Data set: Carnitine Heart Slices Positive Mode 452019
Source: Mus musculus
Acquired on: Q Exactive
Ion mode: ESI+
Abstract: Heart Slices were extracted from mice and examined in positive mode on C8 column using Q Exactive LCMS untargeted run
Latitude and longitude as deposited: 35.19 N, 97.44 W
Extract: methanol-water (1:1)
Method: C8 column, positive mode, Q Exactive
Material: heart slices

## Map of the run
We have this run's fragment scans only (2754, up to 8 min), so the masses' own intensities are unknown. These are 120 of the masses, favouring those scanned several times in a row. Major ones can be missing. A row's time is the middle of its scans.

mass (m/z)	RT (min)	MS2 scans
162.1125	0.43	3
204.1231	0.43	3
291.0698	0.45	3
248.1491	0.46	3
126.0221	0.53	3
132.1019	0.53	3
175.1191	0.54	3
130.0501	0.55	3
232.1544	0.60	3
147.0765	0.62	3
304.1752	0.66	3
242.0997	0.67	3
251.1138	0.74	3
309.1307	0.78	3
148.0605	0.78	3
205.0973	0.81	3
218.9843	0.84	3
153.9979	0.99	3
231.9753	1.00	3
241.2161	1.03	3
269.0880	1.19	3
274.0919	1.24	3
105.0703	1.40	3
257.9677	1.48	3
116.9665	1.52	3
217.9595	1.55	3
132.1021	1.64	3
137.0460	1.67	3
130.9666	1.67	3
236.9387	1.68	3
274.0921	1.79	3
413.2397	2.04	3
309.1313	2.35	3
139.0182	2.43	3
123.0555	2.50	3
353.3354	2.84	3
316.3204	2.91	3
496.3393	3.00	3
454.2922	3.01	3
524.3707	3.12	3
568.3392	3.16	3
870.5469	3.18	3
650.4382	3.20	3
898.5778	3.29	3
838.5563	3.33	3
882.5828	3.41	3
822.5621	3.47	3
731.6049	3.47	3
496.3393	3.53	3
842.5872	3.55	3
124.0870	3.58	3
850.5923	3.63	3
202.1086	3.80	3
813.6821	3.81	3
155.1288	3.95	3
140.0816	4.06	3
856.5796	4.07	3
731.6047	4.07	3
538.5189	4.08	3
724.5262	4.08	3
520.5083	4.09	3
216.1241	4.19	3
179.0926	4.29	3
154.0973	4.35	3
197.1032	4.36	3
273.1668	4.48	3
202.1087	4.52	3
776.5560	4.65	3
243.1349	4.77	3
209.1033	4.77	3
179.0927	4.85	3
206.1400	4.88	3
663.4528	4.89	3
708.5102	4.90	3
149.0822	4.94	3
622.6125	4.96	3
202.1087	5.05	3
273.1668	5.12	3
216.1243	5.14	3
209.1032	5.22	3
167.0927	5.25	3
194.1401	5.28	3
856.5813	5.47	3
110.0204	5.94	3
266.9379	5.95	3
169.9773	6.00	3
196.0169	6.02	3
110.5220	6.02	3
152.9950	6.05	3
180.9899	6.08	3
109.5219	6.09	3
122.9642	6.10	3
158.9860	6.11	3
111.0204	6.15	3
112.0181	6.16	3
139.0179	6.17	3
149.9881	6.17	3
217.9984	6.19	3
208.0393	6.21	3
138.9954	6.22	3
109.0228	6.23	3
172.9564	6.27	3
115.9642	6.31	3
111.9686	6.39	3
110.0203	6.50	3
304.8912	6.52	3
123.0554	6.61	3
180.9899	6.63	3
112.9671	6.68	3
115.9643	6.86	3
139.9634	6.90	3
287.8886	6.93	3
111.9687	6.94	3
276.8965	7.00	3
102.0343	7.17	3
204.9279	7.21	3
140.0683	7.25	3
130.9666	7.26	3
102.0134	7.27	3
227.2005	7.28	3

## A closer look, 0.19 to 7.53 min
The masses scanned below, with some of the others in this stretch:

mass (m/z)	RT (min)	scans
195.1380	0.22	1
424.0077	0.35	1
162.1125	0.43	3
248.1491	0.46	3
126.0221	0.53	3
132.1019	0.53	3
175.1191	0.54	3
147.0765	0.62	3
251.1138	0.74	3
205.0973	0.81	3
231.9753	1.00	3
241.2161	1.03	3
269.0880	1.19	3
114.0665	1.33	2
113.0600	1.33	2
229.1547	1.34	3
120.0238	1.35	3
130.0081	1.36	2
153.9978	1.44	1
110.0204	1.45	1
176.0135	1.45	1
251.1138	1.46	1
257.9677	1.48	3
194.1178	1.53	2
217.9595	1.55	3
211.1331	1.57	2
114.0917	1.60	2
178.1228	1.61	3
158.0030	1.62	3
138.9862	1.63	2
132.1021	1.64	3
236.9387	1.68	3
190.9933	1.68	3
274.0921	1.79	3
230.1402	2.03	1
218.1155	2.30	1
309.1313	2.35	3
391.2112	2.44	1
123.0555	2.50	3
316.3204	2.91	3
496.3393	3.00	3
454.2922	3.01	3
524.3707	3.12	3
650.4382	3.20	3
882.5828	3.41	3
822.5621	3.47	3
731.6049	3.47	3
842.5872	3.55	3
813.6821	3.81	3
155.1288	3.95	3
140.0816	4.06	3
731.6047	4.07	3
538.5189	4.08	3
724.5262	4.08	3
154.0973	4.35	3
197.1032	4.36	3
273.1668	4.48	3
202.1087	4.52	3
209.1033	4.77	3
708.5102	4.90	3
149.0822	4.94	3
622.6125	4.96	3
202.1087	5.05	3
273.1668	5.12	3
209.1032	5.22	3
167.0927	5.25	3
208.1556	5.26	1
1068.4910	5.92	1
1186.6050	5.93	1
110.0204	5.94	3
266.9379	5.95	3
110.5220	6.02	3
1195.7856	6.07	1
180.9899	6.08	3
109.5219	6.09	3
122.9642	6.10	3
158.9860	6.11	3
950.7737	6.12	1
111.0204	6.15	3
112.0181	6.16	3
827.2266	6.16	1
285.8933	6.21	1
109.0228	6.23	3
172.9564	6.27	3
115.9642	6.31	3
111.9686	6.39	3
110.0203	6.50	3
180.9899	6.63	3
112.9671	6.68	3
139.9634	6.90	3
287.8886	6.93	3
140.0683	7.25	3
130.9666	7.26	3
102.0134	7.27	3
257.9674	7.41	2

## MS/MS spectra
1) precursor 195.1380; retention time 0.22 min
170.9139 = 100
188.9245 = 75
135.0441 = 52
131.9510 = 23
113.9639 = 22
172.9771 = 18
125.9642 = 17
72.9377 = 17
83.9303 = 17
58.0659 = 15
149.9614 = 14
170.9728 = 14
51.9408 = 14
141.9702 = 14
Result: The ion is C12H19O2+. This scan alone may not settle the call. Much of the strong signal is not assigned to this ion.

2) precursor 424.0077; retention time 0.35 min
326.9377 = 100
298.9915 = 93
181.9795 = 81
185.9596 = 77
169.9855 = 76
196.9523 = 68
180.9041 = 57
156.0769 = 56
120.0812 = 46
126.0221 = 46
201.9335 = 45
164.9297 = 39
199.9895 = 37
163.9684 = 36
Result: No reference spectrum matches. Formula: undetermined. By mass alone: 156.0769 C6H10N3O2+, 120.0812 C8H10N+. Possible markers: 120.0812 (phenylalanine immonium).

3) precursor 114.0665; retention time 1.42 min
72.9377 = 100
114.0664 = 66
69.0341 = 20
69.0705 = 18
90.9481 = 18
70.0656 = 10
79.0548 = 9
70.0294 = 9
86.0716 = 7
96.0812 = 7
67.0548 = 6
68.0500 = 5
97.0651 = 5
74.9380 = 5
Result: Tentative composition C4H8N3O+.

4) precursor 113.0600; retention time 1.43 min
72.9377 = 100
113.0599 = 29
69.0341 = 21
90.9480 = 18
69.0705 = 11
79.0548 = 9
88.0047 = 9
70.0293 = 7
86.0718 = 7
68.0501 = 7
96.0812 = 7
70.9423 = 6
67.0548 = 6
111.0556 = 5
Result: The ion is C6H9O2+. May be an in-source fragment. Much of the strong signal is not assigned to this ion.

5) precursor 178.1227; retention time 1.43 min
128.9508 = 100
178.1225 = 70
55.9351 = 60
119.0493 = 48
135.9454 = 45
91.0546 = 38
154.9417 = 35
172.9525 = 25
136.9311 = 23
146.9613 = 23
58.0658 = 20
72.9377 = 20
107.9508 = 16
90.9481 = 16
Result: Tentative composition C11H16NO+. This scan alone may not settle the call. Much of the strong signal is not assigned to this ion.

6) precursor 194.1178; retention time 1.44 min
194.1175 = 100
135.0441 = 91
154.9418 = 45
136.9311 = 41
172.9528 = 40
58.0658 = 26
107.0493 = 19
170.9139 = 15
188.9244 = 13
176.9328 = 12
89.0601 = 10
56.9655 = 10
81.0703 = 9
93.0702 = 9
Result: C11H16NO2+; most likely C11H15NO2 as [M+H]+. No structure assigned.

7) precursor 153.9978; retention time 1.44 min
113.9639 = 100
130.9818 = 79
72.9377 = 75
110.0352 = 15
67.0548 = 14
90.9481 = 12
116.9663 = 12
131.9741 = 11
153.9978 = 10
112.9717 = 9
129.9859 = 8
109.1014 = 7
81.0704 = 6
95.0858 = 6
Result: Reads as inorganic or metal-containing ion. This scan alone may not settle the call.

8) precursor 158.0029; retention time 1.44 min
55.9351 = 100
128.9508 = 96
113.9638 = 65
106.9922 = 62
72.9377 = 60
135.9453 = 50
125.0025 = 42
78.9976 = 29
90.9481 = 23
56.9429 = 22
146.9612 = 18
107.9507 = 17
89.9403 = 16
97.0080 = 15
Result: Reads as inorganic or metal-containing ion.

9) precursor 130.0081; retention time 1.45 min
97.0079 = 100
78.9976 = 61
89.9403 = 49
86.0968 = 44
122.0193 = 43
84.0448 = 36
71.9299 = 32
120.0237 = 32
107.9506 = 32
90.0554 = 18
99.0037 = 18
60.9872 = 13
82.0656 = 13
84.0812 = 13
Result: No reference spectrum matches. Formula: undetermined.

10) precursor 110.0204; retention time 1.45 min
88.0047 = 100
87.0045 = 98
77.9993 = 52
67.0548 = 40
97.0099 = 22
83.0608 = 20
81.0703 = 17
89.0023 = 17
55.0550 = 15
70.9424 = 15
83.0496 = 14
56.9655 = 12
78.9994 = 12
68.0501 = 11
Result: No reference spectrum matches. Formula: undetermined.

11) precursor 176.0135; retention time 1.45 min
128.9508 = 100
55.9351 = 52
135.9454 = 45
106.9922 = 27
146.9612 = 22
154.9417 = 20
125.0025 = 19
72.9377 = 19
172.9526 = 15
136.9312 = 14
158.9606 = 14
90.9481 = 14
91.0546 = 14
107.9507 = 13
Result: Reads as inorganic or metal-containing ion.

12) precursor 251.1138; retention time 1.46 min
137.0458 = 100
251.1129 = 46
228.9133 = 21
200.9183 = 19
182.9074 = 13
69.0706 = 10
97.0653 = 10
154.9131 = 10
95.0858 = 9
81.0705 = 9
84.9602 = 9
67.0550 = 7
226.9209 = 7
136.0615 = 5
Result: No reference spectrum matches. Ranked ion formulas (unconfirmed): C11H15N4O3+, score 0.26. By mass alone: 97.0653 C6H9O+, 81.0705 C6H9+, 69.0706 C5H9+, 67.0550 C5H7+.

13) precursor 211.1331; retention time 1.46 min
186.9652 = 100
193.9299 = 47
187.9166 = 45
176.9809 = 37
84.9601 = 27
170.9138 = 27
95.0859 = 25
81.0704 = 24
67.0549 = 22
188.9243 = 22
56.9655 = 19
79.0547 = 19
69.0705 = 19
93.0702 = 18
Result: Tentative composition C12H19O3+. Much of the strong signal is not assigned to this ion.

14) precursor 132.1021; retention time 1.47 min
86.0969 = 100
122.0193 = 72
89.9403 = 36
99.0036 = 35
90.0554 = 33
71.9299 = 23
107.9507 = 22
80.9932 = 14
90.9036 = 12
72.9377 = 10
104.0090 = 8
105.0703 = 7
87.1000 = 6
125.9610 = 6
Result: C6H14NO2+; most likely C6H13NO2 as [M+H]+. No structure assigned. Much of the strong signal is not assigned to this ion.

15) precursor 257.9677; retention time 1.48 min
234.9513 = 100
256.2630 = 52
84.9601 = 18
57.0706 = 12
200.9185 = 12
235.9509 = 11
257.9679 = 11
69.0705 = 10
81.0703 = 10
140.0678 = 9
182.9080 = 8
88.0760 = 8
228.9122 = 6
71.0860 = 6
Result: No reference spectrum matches. Formula: undetermined. By mass alone: 57.0706 C4H9+.

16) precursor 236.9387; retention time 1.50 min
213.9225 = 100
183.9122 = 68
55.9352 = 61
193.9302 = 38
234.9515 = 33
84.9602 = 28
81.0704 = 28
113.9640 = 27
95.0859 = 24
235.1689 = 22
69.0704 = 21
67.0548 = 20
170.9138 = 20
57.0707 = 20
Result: Reads as inorganic or metal-containing ion. This scan alone may not settle the call.

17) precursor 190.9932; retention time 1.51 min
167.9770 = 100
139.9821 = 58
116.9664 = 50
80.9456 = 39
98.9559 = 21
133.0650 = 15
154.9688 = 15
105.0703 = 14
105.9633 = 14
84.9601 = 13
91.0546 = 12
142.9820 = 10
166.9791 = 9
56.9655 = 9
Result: Reads as inorganic or metal-containing ion.

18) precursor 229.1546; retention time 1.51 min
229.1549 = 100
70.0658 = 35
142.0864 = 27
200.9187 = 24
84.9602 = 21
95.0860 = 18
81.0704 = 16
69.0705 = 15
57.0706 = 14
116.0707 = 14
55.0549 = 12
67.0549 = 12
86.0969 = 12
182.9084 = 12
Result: C11H21N2O3+; most likely C11H20N2O3 as [M+H]+. No structure assigned. This scan alone may not settle the call.
Fragment ions: 55.0549 = C4H7+ | 57.0706 = C4H9+ | 67.0549 = C5H7+ | 69.0705 = C5H9+ | 70.0658 = C4H8N+ | 81.0704 = C6H9+ | 86.0969 = C5H12N+ | 95.0860 = C7H11+ | 116.0707 = C5H10NO2+ | 142.0864 = C7H12NO2+ (loss of C4H9NO) | 229.1549 = precursor

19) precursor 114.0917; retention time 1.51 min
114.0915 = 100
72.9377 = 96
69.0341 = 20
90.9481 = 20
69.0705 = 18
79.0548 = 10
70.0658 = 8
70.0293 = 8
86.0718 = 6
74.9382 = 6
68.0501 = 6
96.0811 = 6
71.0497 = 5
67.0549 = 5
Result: Tentative composition C6H12NO+.

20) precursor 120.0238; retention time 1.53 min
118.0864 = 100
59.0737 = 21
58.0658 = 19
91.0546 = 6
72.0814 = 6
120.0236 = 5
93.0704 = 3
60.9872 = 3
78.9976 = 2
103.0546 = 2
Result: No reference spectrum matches. Formula: undetermined.

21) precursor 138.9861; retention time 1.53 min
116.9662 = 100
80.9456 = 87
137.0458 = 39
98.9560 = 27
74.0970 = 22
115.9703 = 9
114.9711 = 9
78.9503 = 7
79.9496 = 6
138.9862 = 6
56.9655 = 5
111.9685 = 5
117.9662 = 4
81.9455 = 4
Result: Reads as inorganic or metal-containing ion.

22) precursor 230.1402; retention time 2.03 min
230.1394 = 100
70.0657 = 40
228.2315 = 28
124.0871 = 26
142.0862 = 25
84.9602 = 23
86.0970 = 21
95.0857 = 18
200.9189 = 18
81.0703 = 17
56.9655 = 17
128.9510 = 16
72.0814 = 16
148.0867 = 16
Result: Tentative composition C11H20NO4+.
Fragment ions: 70.0657 = C4H8N+ | 72.0814 = C4H10N+ | 81.0703 = C6H9+ | 86.0970 = C5H12N+ | 95.0857 = C7H11+ | 142.0862 = C7H12NO2+ (loss of C4H8O2) | 230.1394 = precursor

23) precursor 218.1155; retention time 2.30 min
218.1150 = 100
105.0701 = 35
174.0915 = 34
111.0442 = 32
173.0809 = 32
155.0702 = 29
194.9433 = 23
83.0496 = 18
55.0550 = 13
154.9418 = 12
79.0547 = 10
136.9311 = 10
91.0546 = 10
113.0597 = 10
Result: The ion is C11H17NNaO2+. This ion alone may not settle the call.
Fragment ions: 55.0550 = C4H7+ | 79.0547 = C6H7+ | 83.0496 = C5H7O+ | 91.0546 = C7H7+ | 105.0701 = C8H9+ | 111.0442 = C6H7O2+ | 113.0597 = C6H9O2+ | 173.0809 = C9H12NNaO+• | 218.1150 = precursor

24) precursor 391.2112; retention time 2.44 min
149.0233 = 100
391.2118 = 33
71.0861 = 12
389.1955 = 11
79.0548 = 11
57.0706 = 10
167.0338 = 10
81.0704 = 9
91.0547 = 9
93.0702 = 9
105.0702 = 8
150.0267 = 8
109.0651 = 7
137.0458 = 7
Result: The ion is C22H31O6+.
Fragment ions: 57.0706 = C4H9+ | 71.0861 = C5H11+ | 79.0548 = C6H7+ | 81.0704 = C6H9+ | 91.0547 = C7H7+ | 93.0702 = C7H9+ | 105.0702 = C8H9+ | 109.0651 = C7H9O+ | 137.0458 = C4H9O5+ | 149.0233 = C8H5O3+ | 167.0338 = C8H7O4+ | 391.2118 = precursor

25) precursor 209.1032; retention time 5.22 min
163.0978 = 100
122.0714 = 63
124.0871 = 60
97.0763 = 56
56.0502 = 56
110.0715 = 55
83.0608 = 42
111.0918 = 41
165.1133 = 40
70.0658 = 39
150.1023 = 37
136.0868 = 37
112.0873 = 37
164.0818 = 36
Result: The ion is C9H13N4O2+.
Fragment ions: 56.0502 = C3H6N+ | 70.0658 = C4H8N+ | 83.0608 = C4H7N2+ | 97.0763 = C5H9N2+ | 110.0715 = C5H8N3+ (loss of C4H5NO2) | 111.0918 = C6H11N2+ (loss of C3H2N2O2) | 112.0873 = C5H10N3+ (loss of C4H3NO2) | 122.0714 = C6H8N3+ (loss of C3H5NO2) | 124.0871 = C6H10N3+ (loss of C3H3NO2) | 136.0868 = C7H10N3+ (loss of C2H3NO2) | 150.1023 = C8H12N3+ (loss of CHNO2) | 163.0978 = C8H11N4+ (loss of CH2O2) | 164.0818 = C8H10N3O+ (loss of CH3NO) | 165.1133 = C8H13N4+ (loss of CO2)
Chance of each structure for C9H14N4O3 [M+H-H2O]+: Carnosine, NCCC(=O)NC(Cc1cnc[nH]1)C(=O)O (0.22) | something else (0.78)

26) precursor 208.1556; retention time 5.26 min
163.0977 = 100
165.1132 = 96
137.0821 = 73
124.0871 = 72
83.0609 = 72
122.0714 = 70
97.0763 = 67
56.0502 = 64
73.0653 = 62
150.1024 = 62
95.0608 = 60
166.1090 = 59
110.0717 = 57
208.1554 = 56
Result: The ion is C10H18N5+. This ion alone may not settle the call.
Fragment ions: 56.0502 = C3H6N+ | 83.0609 = C4H7N2+ | 95.0608 = C5H7N2+ | 97.0763 = C5H9N2+ | 110.0717 = C5H8N3+ (loss of C5H10N2) | 122.0714 = C6H8N3+ (loss of C4H10N2) | 124.0871 = C6H10N3+ (loss of C4H8N2) | 137.0821 = C6H9N4+ (loss of C4H9N) | 150.1024 = C8H12N3+ (loss of C2H6N2) | 163.0977 = C8H11N4+ (loss of C2H7N) | 165.1132 = C8H13N4+ (loss of C2H5N) | 166.1090 = C7H12N5+ (loss of C3H6) | 208.1554 = precursor

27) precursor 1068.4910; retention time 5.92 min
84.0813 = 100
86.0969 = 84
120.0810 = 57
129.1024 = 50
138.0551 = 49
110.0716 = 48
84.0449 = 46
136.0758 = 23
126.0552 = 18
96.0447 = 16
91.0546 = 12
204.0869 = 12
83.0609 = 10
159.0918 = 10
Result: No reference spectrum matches. Formula: undetermined. By mass alone: 159.0918 C10H11N2+, 126.0552 C6H8NO2+, 120.0810 C8H10N+, 110.0716 C5H8N3+, 96.0447 C5H6NO+, 91.0546 C7H7+, 86.0969 C5H12N+, 84.0813 C5H10N+, 84.0449 C4H6NO+, 83.0609 C4H7N2+. Possible markers: 120.0810 (phenylalanine immonium), 110.0716 (histidine immonium), 84.0813 (lysine or pipecolate immonium).

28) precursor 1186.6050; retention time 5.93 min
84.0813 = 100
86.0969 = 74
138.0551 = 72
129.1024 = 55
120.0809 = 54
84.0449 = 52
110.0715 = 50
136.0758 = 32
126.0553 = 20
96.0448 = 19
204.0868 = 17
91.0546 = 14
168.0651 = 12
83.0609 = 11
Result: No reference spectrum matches. Formula: undetermined. By mass alone: 126.0553 C6H8NO2+, 120.0809 C8H10N+, 110.0715 C5H8N3+, 96.0448 C5H6NO+, 91.0546 C7H7+, 86.0969 C5H12N+, 84.0813 C5H10N+, 84.0449 C4H6NO+, 83.0609 C4H7N2+. Possible markers: 120.0809 (phenylalanine immonium), 110.0715 (histidine immonium), 84.0813 (lysine or pipecolate immonium).

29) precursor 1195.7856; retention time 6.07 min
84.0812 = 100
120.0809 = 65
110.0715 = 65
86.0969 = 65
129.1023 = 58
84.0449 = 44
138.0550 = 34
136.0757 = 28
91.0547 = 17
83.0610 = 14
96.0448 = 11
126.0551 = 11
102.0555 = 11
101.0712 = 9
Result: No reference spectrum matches. Formula: undetermined. By mass alone: 120.0809 C8H10N+, 110.0715 C5H8N3+, 102.0555 C4H8NO2+, 101.0712 C4H9N2O+, 96.0448 C5H6NO+, 91.0547 C7H7+, 86.0969 C5H12N+, 84.0812 C5H10N+, 84.0449 C4H6NO+, 83.0610 C4H7N2+. Possible markers: 120.0809 (phenylalanine immonium), 110.0715 (histidine immonium), 91.0547 (benzyl or tropylium).

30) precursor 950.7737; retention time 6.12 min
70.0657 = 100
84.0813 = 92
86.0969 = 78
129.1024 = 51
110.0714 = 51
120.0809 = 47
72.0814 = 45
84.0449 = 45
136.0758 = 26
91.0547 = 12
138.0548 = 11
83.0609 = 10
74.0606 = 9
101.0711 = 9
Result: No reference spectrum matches. Formula: undetermined. By mass alone: 120.0809 C8H10N+, 110.0714 C5H8N3+, 101.0711 C4H9N2O+, 91.0547 C7H7+, 86.0969 C5H12N+, 84.0813 C5H10N+, 84.0449 C4H6NO+, 83.0609 C4H7N2+, 74.0606 C3H8NO+, 72.0814 C4H10N+, 70.0657 C4H8N+. Possible markers: 120.0809 (phenylalanine immonium), 110.0714 (histidine immonium), 86.0969 (leucine or isoleucine immonium).

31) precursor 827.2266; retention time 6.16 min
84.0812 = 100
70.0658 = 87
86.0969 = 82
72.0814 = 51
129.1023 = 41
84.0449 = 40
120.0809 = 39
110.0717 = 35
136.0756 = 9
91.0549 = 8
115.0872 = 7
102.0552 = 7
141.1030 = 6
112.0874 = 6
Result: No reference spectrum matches. Formula: undetermined. By mass alone: 141.1030 C7H13N2O+, 120.0809 C8H10N+, 115.0872 C5H11N2O+, 112.0874 C5H10N3+, 110.0717 C5H8N3+, 102.0552 C4H8NO2+, 91.0549 C7H7+, 86.0969 C5H12N+, 84.0812 C5H10N+, 84.0449 C4H6NO+, 72.0814 C4H10N+, 70.0658 C4H8N+. Possible markers: 120.0809 (phenylalanine immonium), 110.0717 (histidine immonium), 86.0969 (leucine or isoleucine immonium).

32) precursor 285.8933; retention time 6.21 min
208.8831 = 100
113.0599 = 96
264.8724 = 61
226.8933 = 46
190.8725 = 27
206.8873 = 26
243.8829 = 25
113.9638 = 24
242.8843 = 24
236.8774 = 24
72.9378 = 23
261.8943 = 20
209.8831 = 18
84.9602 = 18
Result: Reads as inorganic or metal-containing ion.

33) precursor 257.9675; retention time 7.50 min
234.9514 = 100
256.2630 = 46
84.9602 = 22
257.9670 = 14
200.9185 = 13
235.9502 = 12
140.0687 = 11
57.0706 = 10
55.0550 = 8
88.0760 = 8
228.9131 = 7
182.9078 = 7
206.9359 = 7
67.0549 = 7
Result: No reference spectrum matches. Formula: undetermined. By mass alone: 57.0706 C4H9+, 55.0550 C4H7+.

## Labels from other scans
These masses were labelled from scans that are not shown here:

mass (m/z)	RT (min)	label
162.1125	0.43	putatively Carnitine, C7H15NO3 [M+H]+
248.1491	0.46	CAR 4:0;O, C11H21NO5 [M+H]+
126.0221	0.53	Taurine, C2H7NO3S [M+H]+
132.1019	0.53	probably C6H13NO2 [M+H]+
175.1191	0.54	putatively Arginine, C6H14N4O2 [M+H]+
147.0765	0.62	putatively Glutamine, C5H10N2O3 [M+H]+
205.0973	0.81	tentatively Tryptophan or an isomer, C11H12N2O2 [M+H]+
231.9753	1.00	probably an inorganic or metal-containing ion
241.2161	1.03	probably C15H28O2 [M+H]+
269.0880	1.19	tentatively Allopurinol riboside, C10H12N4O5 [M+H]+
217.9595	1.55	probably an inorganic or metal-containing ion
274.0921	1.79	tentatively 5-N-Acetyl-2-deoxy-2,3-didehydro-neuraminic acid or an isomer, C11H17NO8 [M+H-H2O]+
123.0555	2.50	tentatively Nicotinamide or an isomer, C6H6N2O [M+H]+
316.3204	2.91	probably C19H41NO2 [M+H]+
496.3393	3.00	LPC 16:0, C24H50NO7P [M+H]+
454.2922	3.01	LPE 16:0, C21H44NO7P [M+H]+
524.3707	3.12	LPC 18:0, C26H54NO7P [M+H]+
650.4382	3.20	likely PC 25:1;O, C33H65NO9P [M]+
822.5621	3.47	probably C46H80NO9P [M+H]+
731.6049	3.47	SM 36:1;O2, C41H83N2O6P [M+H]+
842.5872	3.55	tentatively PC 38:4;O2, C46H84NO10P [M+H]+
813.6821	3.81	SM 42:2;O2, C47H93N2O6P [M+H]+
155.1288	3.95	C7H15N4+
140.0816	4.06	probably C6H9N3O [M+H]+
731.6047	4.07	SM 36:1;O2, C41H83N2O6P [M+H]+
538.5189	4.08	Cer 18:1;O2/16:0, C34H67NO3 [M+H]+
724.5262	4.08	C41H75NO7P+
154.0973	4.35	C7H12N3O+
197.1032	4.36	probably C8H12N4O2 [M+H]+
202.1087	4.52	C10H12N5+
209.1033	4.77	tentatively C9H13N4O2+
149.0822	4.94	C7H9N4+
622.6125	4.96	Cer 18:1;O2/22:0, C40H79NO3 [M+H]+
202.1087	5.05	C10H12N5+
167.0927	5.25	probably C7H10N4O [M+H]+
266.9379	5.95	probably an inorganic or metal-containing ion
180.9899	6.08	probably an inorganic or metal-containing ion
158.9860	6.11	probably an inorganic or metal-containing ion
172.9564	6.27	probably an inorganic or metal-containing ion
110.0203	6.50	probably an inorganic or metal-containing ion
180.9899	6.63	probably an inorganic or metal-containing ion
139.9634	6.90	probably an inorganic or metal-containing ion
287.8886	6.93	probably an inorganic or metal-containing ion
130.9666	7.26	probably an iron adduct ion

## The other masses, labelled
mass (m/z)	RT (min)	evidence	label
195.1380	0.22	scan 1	probably C12H19O2+ (the spectrum may be mixed)
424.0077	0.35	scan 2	not assigned
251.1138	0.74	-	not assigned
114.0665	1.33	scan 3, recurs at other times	tentatively C4H8N3O+ (perhaps background, or a peak's tail)
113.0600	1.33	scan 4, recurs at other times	probably C6H9O2+ (the spectrum may be mixed) (perhaps background, or a peak's tail)
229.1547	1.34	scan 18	probably C11H20N2O3 [M+H]+
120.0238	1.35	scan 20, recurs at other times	not assigned (perhaps background, or a peak's tail)
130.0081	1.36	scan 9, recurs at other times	not assigned (perhaps background, or a peak's tail)
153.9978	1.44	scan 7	probably an inorganic or metal-containing ion
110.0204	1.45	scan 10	not assigned
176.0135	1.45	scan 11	probably an inorganic or metal-containing ion
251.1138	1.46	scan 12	not assigned
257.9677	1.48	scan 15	not assigned
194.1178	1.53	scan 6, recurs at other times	probably C11H15NO2 [M+H]+ (perhaps background, or a peak's tail)
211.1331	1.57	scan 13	tentatively C12H19O3+ (the spectrum may be mixed)
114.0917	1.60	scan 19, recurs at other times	tentatively C6H12NO+ (perhaps background, or a peak's tail)
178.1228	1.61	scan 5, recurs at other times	tentatively C11H16NO+ (the spectrum may be mixed) (perhaps background, or a peak's tail)
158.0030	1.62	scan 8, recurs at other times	probably an inorganic or metal-containing ion (perhaps background, or a peak's tail)
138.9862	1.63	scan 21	probably an inorganic or metal-containing ion
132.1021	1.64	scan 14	probably C6H13NO2 [M+H]+ (the spectrum may be mixed)
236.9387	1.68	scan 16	probably an inorganic or metal-containing ion
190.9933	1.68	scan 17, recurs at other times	probably an inorganic or metal-containing ion (perhaps background, or a peak's tail)
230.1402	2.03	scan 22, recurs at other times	tentatively C11H20NO4+ (perhaps background, or a peak's tail)
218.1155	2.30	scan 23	probably C11H17NNaO2+
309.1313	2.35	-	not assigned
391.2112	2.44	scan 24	C22H31O6+
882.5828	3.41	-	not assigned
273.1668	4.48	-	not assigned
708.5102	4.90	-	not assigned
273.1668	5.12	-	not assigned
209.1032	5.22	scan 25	C9H13N4O2+
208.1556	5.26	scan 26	probably C10H18N5+
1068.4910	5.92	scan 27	not assigned
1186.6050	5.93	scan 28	not assigned
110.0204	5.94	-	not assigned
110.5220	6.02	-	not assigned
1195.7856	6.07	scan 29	not assigned
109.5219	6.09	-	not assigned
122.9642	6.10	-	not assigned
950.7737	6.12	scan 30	not assigned
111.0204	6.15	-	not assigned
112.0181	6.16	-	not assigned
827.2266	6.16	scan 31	not assigned
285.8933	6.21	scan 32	probably an inorganic or metal-containing ion
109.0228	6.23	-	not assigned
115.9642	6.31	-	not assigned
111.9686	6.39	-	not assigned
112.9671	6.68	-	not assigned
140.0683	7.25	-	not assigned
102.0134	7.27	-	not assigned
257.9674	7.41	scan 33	not assigned